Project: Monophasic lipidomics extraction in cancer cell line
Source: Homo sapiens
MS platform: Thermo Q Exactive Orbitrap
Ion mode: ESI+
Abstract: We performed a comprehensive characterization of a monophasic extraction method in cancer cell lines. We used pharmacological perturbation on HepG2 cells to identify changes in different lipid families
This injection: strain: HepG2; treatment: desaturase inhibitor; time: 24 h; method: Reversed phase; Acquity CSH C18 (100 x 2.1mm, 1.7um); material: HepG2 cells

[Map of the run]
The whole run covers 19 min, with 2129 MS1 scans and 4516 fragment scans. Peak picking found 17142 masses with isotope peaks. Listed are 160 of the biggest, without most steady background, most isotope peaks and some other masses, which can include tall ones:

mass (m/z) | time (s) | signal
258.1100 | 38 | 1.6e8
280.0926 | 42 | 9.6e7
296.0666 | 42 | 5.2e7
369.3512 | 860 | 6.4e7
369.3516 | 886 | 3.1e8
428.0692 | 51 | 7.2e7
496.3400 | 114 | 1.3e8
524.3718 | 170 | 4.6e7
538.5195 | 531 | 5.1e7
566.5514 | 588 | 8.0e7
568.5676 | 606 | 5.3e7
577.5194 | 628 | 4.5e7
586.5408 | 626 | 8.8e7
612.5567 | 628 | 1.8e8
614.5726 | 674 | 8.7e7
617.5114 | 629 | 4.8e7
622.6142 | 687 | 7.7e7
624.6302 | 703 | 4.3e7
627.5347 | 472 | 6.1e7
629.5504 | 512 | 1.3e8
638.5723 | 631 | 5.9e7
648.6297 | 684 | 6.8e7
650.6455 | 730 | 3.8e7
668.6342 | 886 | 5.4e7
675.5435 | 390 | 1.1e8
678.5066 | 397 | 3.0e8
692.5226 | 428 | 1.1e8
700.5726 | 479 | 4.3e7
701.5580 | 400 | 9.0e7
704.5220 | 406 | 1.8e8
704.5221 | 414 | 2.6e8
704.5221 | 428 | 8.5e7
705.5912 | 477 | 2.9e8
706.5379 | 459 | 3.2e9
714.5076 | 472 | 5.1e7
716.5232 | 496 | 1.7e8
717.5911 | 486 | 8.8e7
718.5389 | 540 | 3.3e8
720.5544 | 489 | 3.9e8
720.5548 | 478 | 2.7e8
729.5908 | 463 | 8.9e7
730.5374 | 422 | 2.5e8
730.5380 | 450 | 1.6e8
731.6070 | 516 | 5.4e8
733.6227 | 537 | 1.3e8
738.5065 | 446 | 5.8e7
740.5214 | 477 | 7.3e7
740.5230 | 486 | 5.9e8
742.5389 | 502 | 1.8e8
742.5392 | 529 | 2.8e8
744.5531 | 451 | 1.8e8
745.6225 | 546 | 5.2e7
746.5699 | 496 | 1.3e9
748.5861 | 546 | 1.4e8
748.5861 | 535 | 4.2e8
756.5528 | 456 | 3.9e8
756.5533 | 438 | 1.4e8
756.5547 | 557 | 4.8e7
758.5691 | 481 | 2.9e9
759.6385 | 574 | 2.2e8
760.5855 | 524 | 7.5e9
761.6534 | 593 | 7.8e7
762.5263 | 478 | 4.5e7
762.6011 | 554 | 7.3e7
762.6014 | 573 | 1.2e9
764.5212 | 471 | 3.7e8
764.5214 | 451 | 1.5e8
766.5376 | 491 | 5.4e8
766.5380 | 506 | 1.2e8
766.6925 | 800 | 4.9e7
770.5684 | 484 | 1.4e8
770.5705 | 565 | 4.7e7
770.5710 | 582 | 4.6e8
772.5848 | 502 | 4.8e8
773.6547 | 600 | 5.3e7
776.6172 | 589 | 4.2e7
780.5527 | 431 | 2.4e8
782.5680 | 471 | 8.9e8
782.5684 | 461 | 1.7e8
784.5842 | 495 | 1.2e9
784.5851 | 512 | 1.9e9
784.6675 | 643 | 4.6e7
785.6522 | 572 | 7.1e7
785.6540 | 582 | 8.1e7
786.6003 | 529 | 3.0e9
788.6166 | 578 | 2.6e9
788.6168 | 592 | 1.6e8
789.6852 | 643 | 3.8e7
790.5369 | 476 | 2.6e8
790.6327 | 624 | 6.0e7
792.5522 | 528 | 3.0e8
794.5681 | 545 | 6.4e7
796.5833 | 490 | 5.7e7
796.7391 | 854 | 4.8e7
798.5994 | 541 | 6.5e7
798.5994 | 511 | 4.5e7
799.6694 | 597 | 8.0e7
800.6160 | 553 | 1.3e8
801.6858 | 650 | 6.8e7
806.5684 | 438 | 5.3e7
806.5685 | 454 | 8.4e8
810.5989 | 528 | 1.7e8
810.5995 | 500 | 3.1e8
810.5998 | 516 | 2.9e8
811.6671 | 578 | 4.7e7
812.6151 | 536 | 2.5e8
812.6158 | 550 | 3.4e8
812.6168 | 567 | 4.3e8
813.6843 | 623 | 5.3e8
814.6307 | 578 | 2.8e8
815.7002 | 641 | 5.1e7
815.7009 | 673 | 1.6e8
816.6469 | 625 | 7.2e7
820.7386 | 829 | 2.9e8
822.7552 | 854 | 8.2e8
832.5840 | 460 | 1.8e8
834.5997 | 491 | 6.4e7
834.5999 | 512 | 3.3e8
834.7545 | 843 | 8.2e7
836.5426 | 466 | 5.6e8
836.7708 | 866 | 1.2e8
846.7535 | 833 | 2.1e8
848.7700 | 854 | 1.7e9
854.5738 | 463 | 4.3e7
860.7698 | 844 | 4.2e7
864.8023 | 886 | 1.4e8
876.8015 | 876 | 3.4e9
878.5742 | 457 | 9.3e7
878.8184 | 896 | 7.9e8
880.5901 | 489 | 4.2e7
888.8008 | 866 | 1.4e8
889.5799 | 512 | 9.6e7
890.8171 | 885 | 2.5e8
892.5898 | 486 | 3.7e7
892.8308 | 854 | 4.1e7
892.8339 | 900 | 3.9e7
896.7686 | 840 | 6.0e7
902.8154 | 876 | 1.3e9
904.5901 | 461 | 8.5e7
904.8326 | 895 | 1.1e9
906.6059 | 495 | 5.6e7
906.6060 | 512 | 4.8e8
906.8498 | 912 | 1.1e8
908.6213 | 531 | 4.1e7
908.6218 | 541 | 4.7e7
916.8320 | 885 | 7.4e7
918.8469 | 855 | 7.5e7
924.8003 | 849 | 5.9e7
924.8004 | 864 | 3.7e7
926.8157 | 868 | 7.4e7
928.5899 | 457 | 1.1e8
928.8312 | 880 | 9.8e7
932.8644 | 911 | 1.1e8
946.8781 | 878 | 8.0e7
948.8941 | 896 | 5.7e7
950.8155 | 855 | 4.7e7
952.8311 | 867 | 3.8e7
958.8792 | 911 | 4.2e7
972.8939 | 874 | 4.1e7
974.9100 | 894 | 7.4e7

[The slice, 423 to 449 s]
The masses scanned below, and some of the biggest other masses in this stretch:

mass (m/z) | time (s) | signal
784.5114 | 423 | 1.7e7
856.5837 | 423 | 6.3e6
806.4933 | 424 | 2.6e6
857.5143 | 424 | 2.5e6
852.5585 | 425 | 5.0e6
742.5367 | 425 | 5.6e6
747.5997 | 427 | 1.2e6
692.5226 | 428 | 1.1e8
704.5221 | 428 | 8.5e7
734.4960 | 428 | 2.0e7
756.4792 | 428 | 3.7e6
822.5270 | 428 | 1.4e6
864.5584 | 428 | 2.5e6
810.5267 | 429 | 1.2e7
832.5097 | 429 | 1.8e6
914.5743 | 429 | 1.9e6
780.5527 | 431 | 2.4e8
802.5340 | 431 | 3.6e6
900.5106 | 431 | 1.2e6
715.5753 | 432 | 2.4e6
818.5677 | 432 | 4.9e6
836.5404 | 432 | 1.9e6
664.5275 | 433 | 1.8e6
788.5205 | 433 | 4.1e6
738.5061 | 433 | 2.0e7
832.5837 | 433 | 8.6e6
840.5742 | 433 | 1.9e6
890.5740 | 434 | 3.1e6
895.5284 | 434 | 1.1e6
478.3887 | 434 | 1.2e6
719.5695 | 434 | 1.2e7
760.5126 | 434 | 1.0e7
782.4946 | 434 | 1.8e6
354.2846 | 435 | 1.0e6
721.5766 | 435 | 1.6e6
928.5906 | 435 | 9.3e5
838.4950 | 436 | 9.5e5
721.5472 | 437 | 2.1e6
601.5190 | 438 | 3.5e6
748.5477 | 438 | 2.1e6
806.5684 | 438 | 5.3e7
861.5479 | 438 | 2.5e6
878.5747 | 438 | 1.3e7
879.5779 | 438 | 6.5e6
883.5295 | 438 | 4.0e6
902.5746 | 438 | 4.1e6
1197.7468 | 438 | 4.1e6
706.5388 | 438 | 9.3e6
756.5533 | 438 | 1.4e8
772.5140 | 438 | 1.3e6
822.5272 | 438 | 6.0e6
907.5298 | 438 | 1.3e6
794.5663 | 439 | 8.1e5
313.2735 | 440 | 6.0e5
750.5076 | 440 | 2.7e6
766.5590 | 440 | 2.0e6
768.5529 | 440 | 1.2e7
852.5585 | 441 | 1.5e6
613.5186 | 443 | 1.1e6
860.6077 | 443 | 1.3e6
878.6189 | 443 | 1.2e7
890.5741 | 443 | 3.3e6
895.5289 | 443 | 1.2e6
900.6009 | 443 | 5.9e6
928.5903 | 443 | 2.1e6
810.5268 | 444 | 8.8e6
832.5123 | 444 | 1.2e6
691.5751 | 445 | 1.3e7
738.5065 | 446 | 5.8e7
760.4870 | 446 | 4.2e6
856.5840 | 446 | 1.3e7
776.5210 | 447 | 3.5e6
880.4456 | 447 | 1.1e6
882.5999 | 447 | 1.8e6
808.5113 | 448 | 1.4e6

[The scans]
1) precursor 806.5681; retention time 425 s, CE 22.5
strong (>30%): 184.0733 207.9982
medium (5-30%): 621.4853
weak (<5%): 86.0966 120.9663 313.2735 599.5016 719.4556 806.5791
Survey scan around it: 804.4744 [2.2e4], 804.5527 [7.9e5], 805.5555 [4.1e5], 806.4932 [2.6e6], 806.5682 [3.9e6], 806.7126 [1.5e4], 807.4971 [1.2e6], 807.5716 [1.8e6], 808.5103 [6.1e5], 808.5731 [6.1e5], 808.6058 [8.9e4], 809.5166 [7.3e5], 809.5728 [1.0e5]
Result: phosphatidylcholine; PC 38:6; C46H80NO8P; [M+H]+.
Assigned peaks:
184.0733 = C5H15NO4P+
599.5016 = C39H67O4+

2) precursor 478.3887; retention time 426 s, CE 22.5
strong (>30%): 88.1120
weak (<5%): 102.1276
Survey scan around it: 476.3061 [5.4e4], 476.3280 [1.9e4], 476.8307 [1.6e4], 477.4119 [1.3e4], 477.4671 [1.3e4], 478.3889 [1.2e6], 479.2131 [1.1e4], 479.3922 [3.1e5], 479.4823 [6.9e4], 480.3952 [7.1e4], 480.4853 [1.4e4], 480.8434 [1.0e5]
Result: The ion is C29H52NO4+.
Assigned peaks:
88.1120 = C5H14N+

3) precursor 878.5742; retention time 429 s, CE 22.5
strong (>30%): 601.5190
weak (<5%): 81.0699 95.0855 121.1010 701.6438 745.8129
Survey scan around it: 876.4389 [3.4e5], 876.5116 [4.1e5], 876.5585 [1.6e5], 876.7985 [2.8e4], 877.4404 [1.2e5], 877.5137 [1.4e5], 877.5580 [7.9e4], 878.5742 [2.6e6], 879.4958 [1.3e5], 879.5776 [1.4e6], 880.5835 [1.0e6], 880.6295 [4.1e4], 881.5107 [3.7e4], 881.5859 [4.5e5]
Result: C45H85NO13P+; most likely C45H81O13P as [M+NH4]+. No structure assigned.
Assigned peaks:
601.5190 = C39H69O4+

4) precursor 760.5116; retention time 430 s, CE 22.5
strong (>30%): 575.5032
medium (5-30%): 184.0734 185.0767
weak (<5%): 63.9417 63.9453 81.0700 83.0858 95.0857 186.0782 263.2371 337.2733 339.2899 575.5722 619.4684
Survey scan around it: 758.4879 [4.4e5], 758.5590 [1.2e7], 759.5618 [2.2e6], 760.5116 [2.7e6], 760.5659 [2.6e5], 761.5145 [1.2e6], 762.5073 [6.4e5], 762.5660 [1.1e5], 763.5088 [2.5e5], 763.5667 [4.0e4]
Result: phosphatidylserine; PS 34:2; C40H74NO10P; [M+H]+. Sum composition; the individual chains are not resolved.
Assigned peaks:
575.5032 = C37H67O4+ loss of C3H8NO6P

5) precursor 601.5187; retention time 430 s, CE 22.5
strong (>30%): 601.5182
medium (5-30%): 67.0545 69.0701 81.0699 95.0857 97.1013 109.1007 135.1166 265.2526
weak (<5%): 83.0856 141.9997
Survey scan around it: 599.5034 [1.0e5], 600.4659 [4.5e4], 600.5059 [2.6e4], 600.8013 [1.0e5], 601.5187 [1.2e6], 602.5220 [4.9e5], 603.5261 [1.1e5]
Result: Tentative composition C39H69O4+.
Assigned peaks:
67.0545 = C5H7+
69.0701 = C5H9+
81.0699 = C6H9+
83.0856 = C6H11+
95.0857 = C7H11+
97.1013 = C7H13+
109.1007 = C8H13+
135.1166 = C10H15+
265.2526 = C18H33O+
601.5182 = C39H69O4+ (precursor)

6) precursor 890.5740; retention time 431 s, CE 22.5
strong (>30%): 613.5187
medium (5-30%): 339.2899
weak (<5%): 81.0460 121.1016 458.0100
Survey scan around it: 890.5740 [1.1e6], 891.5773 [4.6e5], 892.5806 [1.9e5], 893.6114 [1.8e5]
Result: Level 3: PI 37:4 | C46H81O13P | [M+NH4]+.
Assigned peaks:
339.2899 = C21H39O3+
613.5187 = C40H69O4+

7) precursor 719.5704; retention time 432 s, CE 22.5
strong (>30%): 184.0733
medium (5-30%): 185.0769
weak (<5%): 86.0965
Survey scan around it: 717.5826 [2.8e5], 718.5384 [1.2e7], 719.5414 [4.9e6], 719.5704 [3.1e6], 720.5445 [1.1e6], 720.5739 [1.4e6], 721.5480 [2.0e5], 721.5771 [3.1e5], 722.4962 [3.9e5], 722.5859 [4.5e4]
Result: C39H80N2O7P+; most likely C39H79N2O7P as [M+H]+. No structure assigned.
Assigned peaks:
184.0733 = C5H15NO4P+

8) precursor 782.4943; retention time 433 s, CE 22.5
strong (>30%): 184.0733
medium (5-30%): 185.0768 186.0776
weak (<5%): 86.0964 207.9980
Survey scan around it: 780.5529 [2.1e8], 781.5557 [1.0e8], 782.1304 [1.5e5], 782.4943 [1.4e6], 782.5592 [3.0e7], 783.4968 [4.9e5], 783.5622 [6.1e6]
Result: Appears at about the same time as scan 4, and the two masses fit one molecule, C40H74NO10P, as [M+H]+ there and [M+Na]+ here. So this ion is probably C40H74NNaO10P+.

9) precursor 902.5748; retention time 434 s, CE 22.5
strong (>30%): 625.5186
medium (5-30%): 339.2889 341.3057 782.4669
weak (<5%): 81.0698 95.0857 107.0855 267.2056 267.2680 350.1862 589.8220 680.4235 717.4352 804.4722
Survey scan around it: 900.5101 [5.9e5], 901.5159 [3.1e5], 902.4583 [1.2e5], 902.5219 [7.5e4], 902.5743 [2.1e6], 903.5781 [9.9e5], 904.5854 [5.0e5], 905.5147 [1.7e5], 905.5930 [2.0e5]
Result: phosphatidylinositol; PI 38:5; C47H81O13P; [M+NH4]+.
Assigned peaks:
339.2889 = C21H39O3+
341.3057 = C21H41O3+

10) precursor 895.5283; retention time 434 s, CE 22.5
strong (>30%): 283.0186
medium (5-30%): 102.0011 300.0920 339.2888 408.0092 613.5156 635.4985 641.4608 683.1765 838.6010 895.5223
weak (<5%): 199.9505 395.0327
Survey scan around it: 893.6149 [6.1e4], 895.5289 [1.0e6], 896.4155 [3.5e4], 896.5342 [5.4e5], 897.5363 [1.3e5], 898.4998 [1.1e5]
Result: Appears at about the same time as scan 6, and together they fit one molecule, C46H81O13P, as [M+NH4]+ there and [M+Na]+ here. The ion is then C46H81NaO13P+.
Assigned peaks:
283.0186 = C6H13NaO9P+
895.5223 = C46H81NaO13P+ (precursor)

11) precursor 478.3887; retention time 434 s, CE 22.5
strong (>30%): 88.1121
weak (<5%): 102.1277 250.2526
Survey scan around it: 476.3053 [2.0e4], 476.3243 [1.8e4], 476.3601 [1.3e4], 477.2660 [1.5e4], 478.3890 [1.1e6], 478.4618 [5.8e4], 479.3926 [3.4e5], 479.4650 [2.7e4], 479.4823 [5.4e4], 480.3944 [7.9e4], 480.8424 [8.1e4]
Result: The ion is C29H52NO4+. Class: Steroids and steroid derivatives.
Assigned peaks:
88.1121 = C5H14N+

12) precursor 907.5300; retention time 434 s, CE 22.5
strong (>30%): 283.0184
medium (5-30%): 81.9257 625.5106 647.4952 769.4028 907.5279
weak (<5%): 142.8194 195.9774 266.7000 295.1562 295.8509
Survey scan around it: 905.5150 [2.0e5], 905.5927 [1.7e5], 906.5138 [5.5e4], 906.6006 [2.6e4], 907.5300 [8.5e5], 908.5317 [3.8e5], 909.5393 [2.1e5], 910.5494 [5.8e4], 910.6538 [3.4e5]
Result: Appears at about the same time as scan 9, and together they fit one molecule, C47H81O13P, as [M+NH4]+ there and [M+Na]+ here. The ion is then C47H81NaO13P+.
Assigned peaks:
283.0184 = C6H13NaO9P+
907.5279 = C47H81NaO13P+ (precursor)

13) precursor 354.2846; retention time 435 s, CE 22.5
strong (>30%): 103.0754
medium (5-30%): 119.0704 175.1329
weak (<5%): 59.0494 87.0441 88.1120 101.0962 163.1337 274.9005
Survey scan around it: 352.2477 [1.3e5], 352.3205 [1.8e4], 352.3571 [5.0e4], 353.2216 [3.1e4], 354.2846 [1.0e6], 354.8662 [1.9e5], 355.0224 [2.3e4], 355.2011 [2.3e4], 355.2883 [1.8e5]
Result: C17H40NO6+; most likely C17H36O6 as [M+NH4]+. No structure assigned.
Assigned peaks:
59.0494 = C3H7O+
103.0754 = C5H11O2+
119.0704 = C5H11O3+
175.1329 = C9H19O3+
Chance of each structure for C17H36O6 [M+NH4]+:
CCCCOCCOCCOCOCCOCCOCCCC, p=28%
something else, p=72%

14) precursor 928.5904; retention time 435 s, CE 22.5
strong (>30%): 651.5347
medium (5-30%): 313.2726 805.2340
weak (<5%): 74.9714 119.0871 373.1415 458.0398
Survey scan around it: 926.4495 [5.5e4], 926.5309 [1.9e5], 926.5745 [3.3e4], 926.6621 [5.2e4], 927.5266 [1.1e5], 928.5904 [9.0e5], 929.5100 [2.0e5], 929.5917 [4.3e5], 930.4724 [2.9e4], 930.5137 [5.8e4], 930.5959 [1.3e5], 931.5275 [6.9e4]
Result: PI 40:6, C49H83O13P, [M+NH4]+; phosphatidylinositol by its class-specific fragments. Sum composition; the individual chains are not resolved.
Assigned peaks:
313.2726 = C19H37O3+

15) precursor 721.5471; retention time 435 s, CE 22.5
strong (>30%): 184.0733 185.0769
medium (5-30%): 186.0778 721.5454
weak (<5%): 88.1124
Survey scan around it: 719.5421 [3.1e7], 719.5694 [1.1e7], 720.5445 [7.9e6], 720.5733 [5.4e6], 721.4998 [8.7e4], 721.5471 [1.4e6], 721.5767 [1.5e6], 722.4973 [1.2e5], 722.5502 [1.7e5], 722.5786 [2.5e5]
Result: Tentatively the lipid PC 30:1 (C38H74NO8P, [M+NH4]+). This ion alone may not settle the call. The spectrum may be mixed.
Assigned peaks:
184.0733 = C5H15NO4P+
721.5454 = C38H78N2O8P+ (precursor)

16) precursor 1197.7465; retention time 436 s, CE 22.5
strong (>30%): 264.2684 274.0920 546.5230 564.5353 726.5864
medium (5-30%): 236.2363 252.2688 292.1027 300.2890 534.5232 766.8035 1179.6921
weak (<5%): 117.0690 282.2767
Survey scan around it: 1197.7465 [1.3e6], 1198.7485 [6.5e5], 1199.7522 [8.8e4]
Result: The ion is C59H109N2O22+. Some main peaks are unassigned, so the spectrum may be mixed.

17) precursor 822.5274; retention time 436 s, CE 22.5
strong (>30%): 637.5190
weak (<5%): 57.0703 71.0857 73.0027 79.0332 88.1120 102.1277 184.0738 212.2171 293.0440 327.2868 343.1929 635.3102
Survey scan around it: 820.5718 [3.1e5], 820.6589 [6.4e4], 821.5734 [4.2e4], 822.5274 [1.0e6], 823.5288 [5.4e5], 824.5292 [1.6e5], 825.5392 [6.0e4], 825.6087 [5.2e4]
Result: phosphatidylserine; PS 39:6; C45H76NO10P; [M+H]+. Sum composition; the individual chains are not resolved.

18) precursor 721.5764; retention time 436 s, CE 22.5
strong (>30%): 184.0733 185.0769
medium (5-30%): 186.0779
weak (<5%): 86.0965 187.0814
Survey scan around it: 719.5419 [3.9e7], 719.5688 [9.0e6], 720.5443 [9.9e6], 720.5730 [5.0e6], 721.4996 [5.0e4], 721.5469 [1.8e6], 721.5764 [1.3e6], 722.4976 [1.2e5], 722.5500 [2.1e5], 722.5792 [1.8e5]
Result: Probably SM 34:1;O3, C39H79N2O7P, as [M+H]+. What was isolated is the M+2 isotope of that ion. The spectrum may be mixed.

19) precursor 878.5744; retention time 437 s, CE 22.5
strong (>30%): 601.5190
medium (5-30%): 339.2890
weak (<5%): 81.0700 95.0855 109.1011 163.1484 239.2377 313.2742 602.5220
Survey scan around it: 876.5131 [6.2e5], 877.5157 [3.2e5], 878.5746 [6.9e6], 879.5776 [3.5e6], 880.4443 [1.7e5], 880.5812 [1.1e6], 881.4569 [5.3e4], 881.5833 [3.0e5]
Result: phosphatidylinositol; PI 36:3; C45H81O13P; [M+NH4]+. Sum composition; the individual chains are not resolved.
Assigned peaks:
339.2890 = C21H39O3+
601.5190 = C39H69O4+

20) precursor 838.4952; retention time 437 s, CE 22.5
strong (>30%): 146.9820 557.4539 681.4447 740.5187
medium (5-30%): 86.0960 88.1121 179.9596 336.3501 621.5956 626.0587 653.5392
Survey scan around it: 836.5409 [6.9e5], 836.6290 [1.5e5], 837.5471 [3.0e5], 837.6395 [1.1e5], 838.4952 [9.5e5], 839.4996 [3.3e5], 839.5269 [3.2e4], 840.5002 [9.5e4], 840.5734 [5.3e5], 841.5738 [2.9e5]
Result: Neutral losses: H3PO4 to 740.5187. Fragments with one fitting formula: 88.1121 C5H14N+, 86.0960 C5H12N+.

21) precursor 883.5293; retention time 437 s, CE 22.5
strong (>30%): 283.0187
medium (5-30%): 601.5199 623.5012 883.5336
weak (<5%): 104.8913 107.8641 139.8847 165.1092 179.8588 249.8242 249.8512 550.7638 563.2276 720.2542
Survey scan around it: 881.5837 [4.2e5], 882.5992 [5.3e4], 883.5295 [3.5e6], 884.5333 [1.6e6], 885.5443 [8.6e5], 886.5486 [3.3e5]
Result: Comes out with scan 19, and the two masses fit one molecule, C45H81O13P, as [M+NH4]+ there and [M+Na]+ here. That would make the ion C45H81NaO13P+.
Assigned peaks:
283.0187 = C6H13NaO9P+
883.5336 = C45H81NaO13P+ (precursor)

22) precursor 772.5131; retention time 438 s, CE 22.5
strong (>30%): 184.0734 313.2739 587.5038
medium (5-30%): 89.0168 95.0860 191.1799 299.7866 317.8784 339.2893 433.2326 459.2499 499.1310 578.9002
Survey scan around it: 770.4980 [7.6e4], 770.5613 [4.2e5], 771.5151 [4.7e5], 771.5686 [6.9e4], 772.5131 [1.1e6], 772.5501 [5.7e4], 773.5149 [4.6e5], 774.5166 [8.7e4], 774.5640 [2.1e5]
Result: phosphatidylserine; PS 35:3; C41H74NO10P; [M+H]+.
Assigned peaks:
95.0860 = C7H11+
191.1799 = C14H23+
313.2739 = C19H37O3+
339.2893 = C21H39O3+
433.2326 = C21H38O7P+
459.2499 = C23H40O7P+
587.5038 = C38H67O4+ loss of C3H8NO6P

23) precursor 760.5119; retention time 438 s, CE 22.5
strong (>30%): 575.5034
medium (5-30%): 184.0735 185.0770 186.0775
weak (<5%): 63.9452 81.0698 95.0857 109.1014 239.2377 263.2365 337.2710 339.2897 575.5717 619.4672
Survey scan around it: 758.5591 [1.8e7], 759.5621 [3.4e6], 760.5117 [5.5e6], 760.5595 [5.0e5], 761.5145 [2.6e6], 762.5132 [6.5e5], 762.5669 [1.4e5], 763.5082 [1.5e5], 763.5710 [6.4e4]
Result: phosphatidylserine; PS 34:2; C40H74NO10P; [M+H]+.
Assigned peaks:
575.5034 = C37H67O4+ loss of C3H8NO6P

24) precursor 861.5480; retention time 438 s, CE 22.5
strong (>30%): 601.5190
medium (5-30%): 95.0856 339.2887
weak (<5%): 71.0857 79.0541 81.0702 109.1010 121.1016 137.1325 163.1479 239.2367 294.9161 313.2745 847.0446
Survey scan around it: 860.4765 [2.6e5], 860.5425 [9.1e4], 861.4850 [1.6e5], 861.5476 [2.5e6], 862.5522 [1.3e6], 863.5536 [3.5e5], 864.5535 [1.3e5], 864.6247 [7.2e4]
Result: Appears at about the same time as scan 19, and the two masses fit one molecule, C45H81O13P, as [M+NH4]+ there and [M+H]+ here. So this ion is probably C45H82O13P+.
Assigned peaks:
95.0856 = C7H11+
339.2887 = C21H39O3+
601.5190 = C39H69O4+

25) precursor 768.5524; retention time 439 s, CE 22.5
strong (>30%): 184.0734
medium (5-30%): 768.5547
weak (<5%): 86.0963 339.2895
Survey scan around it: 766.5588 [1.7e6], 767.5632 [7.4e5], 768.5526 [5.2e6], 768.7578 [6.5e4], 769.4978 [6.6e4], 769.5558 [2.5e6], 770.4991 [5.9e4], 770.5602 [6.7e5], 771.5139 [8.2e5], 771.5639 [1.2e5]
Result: C43H79NO8P+; most likely C43H78NO8P as [M+H]+. No structure assigned.
Assigned peaks:
184.0734 = C5H15NO4P+
768.5547 = C43H79NO8P+ (precursor)

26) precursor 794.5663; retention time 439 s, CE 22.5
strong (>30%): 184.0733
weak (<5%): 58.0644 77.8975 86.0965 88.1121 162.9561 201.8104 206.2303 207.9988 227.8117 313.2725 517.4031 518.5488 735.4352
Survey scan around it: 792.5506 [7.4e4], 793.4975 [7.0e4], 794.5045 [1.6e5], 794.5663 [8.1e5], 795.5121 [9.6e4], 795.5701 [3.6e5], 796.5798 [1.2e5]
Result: The ion is C45H81NO8P+.
Assigned peaks:
184.0733 = C5H15NO4P+

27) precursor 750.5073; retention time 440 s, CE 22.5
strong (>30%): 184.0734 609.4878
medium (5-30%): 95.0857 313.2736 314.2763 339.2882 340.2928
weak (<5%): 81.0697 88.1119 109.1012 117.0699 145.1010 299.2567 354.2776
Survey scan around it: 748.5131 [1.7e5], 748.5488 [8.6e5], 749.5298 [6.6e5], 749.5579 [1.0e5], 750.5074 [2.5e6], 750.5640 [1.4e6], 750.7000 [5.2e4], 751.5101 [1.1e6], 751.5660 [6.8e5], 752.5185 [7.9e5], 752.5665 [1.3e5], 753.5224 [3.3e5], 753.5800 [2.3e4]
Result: The ion is C42H73NO8P+. Class: Glycerophospholipids.
Assigned peaks:
95.0857 = C7H11+
184.0734 = C5H15NO4P+
313.2736 = C19H37O3+
339.2882 = C21H39O3+
609.4878 = C40H65O4+ loss of C2H8NO4P

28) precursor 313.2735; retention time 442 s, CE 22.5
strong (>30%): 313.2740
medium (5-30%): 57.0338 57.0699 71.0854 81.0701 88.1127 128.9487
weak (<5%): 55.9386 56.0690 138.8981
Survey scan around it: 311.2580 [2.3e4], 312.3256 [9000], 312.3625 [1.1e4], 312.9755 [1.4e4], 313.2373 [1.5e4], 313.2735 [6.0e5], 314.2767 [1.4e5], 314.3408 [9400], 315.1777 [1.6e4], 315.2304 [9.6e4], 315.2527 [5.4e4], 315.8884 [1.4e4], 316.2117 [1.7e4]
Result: The ion is C19H37O3+.
Assigned peaks:
57.0338 = C3H5O+
57.0699 = C4H9+
71.0854 = C5H11+
81.0701 = C6H9+
313.2740 = C19H37O3+ (precursor)

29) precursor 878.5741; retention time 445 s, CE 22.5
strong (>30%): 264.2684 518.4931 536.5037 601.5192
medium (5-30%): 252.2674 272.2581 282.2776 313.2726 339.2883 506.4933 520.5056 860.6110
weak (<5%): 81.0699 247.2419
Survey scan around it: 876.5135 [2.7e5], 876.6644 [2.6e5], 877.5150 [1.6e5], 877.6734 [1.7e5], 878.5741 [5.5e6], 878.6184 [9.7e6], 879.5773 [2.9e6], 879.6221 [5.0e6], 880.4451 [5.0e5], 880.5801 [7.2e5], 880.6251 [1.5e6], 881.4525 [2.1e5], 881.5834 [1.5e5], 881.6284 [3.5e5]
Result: The ion is C45H85NO13P+. A better scan would help confirm this. The spectrum may be mixed.
Assigned peaks:
252.2674 = C17H34N+
264.2684 = C18H34N+
272.2581 = C16H34NO2+
282.2776 = C18H36NO+
313.2726 = C19H37O3+
339.2883 = C21H39O3+
506.4933 = C33H64NO2+
518.4931 = C34H64NO2+
520.5056 = C34H66NO2+
536.5037 = C34H66NO3+
601.5192 = C39H69O4+

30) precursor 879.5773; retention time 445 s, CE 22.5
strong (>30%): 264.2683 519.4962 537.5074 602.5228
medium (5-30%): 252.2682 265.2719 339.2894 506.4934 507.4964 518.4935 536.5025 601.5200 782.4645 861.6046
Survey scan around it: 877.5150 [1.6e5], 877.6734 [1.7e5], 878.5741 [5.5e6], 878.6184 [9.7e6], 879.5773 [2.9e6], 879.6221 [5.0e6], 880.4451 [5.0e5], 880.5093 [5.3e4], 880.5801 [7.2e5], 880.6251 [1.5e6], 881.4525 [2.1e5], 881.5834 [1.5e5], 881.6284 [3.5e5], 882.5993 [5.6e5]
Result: The ion is C45H85NO13P+. What was isolated is the M+1 isotope of that ion. The spectrum may be mixed.

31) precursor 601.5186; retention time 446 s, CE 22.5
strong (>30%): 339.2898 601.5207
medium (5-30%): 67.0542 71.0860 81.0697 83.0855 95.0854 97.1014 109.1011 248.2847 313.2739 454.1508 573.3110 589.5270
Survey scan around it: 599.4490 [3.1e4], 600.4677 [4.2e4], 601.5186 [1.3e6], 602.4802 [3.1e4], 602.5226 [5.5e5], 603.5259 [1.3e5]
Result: Tentative composition C39H69O4+.
Assigned peaks:
67.0542 = C5H7+
71.0860 = C5H11+
81.0697 = C6H9+
83.0855 = C6H11+
95.0854 = C7H11+
97.1014 = C7H13+
109.1011 = C8H13+
313.2739 = C19H37O3+
339.2898 = C21H39O3+
601.5207 = C39H69O4+ (precursor)

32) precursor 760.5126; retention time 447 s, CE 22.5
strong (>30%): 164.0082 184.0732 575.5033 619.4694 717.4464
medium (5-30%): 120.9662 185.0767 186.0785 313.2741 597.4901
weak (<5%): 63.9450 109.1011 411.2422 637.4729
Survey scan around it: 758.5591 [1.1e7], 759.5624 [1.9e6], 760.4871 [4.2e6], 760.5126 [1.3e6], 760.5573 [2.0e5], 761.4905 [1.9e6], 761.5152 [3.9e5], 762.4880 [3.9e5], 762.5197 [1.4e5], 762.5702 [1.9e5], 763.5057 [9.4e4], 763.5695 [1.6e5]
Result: C40H75NO10P+; most likely C40H74NO10P as [M+H]+. No structure assigned. A better scan would help confirm this. The spectrum may be mixed.
Assigned peaks:
184.0732 = C5H15NO4P+
313.2741 = C19H37O3+
575.5033 = C37H67O4+ loss of C3H8NO6P
597.4901 = C39H65O4+
619.4694 = C34H68O7P+ loss of C6H7NO3

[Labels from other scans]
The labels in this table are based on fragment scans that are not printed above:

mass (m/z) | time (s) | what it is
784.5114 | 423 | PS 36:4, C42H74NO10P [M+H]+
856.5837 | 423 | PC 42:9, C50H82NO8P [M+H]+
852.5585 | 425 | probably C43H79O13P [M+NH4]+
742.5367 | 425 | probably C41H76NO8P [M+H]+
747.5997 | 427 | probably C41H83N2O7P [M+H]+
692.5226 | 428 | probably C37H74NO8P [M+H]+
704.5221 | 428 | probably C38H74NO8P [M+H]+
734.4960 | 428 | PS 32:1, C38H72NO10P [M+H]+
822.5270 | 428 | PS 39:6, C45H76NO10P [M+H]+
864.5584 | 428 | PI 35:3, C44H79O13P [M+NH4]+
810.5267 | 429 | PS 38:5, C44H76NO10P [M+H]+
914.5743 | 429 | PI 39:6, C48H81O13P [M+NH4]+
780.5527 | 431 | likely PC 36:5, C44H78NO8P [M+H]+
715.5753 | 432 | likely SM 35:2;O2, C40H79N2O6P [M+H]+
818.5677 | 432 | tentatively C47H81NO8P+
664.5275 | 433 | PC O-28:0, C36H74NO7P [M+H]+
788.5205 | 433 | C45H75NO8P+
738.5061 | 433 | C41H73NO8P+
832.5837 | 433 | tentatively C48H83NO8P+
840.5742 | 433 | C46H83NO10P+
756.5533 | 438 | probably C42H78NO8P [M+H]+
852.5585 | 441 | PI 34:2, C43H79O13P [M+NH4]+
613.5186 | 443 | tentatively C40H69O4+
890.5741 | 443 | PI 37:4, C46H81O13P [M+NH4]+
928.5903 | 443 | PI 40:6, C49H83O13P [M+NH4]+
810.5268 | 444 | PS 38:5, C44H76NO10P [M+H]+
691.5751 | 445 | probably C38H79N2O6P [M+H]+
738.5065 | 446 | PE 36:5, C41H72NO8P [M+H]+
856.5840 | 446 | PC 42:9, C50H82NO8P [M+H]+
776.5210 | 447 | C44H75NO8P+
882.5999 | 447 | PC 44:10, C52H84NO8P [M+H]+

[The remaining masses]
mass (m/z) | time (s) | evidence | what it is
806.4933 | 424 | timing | probably [M+Na]+ of the molecule that gives 784.5114 (PS 36:4)
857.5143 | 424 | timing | probably [M+Na]+ of the molecule that gives 852.5585 (C43H79O13P)
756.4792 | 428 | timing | probably [M+Na]+ of the molecule that gives 734.4960 (PS 32:1)
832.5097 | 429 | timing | probably [M+Na]+ of the molecule that gives 810.5267 (PS 38:5)
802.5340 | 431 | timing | probably [M+Na]+ of the molecule that gives 780.5527 (likely PC 36:5)
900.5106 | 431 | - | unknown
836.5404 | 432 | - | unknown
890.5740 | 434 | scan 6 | PI 37:4, C46H81O13P [M+NH4]+
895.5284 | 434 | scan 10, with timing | probably [M+Na]+ of the molecule that gives 890.5740 (PI 37:4)
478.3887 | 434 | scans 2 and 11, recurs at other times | C29H52NO4+ (perhaps background, or a peak's tail)
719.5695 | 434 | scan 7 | probably C39H79N2O7P [M+H]+
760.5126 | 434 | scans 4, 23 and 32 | PS 34:2, C40H74NO10P [M+H]+
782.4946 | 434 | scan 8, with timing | probably [M+Na]+ of the molecule that gives 760.5126 (PS 34:2)
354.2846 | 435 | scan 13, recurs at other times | probably C17H36O6 [M+NH4]+ (perhaps background, or a peak's tail)
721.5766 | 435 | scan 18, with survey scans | probably an isotope peak of 719.5695
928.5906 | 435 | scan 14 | PI 40:6, C49H83O13P [M+NH4]+
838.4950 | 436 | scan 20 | unknown
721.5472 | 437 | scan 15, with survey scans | probably an isotope peak of 718.5386, and not the ion that its scan alone suggests
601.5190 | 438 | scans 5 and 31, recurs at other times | tentatively C39H69O4+ (perhaps background, or a peak's tail)
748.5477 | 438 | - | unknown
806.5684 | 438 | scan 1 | PC 38:6, C46H80NO8P [M+H]+
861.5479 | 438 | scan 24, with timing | probably [M+H]+ of the molecule that gives 878.5747 (PI 36:3)
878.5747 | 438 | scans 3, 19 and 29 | PI 36:3, C45H81O13P [M+NH4]+
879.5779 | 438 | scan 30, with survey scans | probably an isotope peak of 878.5747
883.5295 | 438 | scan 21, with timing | probably [M+Na]+ of the molecule that gives 878.5747 (PI 36:3)
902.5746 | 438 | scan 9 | PI 38:5, C47H81O13P [M+NH4]+
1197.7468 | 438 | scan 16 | probably C59H109N2O22+ (the spectrum may be mixed)
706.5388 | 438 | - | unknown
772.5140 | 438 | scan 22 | PS 35:3, C41H74NO10P [M+H]+
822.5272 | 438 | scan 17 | PS 39:6, C45H76NO10P [M+H]+
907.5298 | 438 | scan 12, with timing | probably [M+Na]+ of the molecule that gives 902.5746 (PI 38:5)
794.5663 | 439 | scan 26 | C45H81NO8P+
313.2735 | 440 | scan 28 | C19H37O3+
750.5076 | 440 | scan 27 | C42H73NO8P+
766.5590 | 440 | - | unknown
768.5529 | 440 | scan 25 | probably C43H78NO8P [M+H]+
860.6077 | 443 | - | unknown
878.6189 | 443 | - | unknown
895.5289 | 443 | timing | probably [M+Na]+ of the molecule that gives 890.5741 (PI 37:4)
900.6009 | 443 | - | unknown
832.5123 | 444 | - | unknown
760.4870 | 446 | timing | probably [M+Na]+ of the molecule that gives 738.5065 (PE 36:5)
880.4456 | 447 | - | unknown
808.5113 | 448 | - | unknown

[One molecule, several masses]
- At 423 s, 2 masses probably come from one molecule, PS 36:4 (C42H74NO10P): 784.5114 [M+H]+ and 806.4933 [M+Na]+.
- At 425 s, 2 masses probably come from one molecule, C43H79O13P: 852.5585 [M+NH4]+ and 857.5143 [M+Na]+.
- At 428 s, 2 masses probably come from one molecule, PS 32:1 (C38H72NO10P): 734.4960 [M+H]+ and 756.4792 [M+Na]+.
- At 429 s, 2 masses probably come from one molecule, PS 38:5 (C44H76NO10P): 810.5267 [M+H]+ and 832.5097 [M+Na]+.
- At 431 s, 2 masses probably come from one molecule, likely PC 36:5 (C44H78NO8P): 780.5527 [M+H]+ and 802.5340 [M+Na]+.
- At 434 s, 2 masses probably come from one molecule, PI 37:4 (C46H81O13P): 890.5740 [M+NH4]+ and 895.5284 [M+Na]+.
- At 434 s, 2 masses probably come from one molecule, PS 34:2 (C40H74NO10P): 760.5126 [M+H]+ and 782.4946 [M+Na]+.
- At 438 s, 3 masses probably come from one molecule, PI 36:3 (C45H81O13P): 878.5747 [M+NH4]+, 861.5479 [M+H]+ and 883.5295 [M+Na]+.
- At 438 s, 2 masses probably come from one molecule, PI 38:5 (C47H81O13P): 902.5746 [M+NH4]+ and 907.5298 [M+Na]+.
- At 443 s, 2 masses probably come from one molecule, PI 37:4 (C46H81O13P): 890.5741 [M+NH4]+ and 895.5289 [M+Na]+.
- At 446 s, 2 masses probably come from one molecule, PE 36:5 (C41H72NO8P): 738.5065 [M+H]+ and 760.4870 [M+Na]+.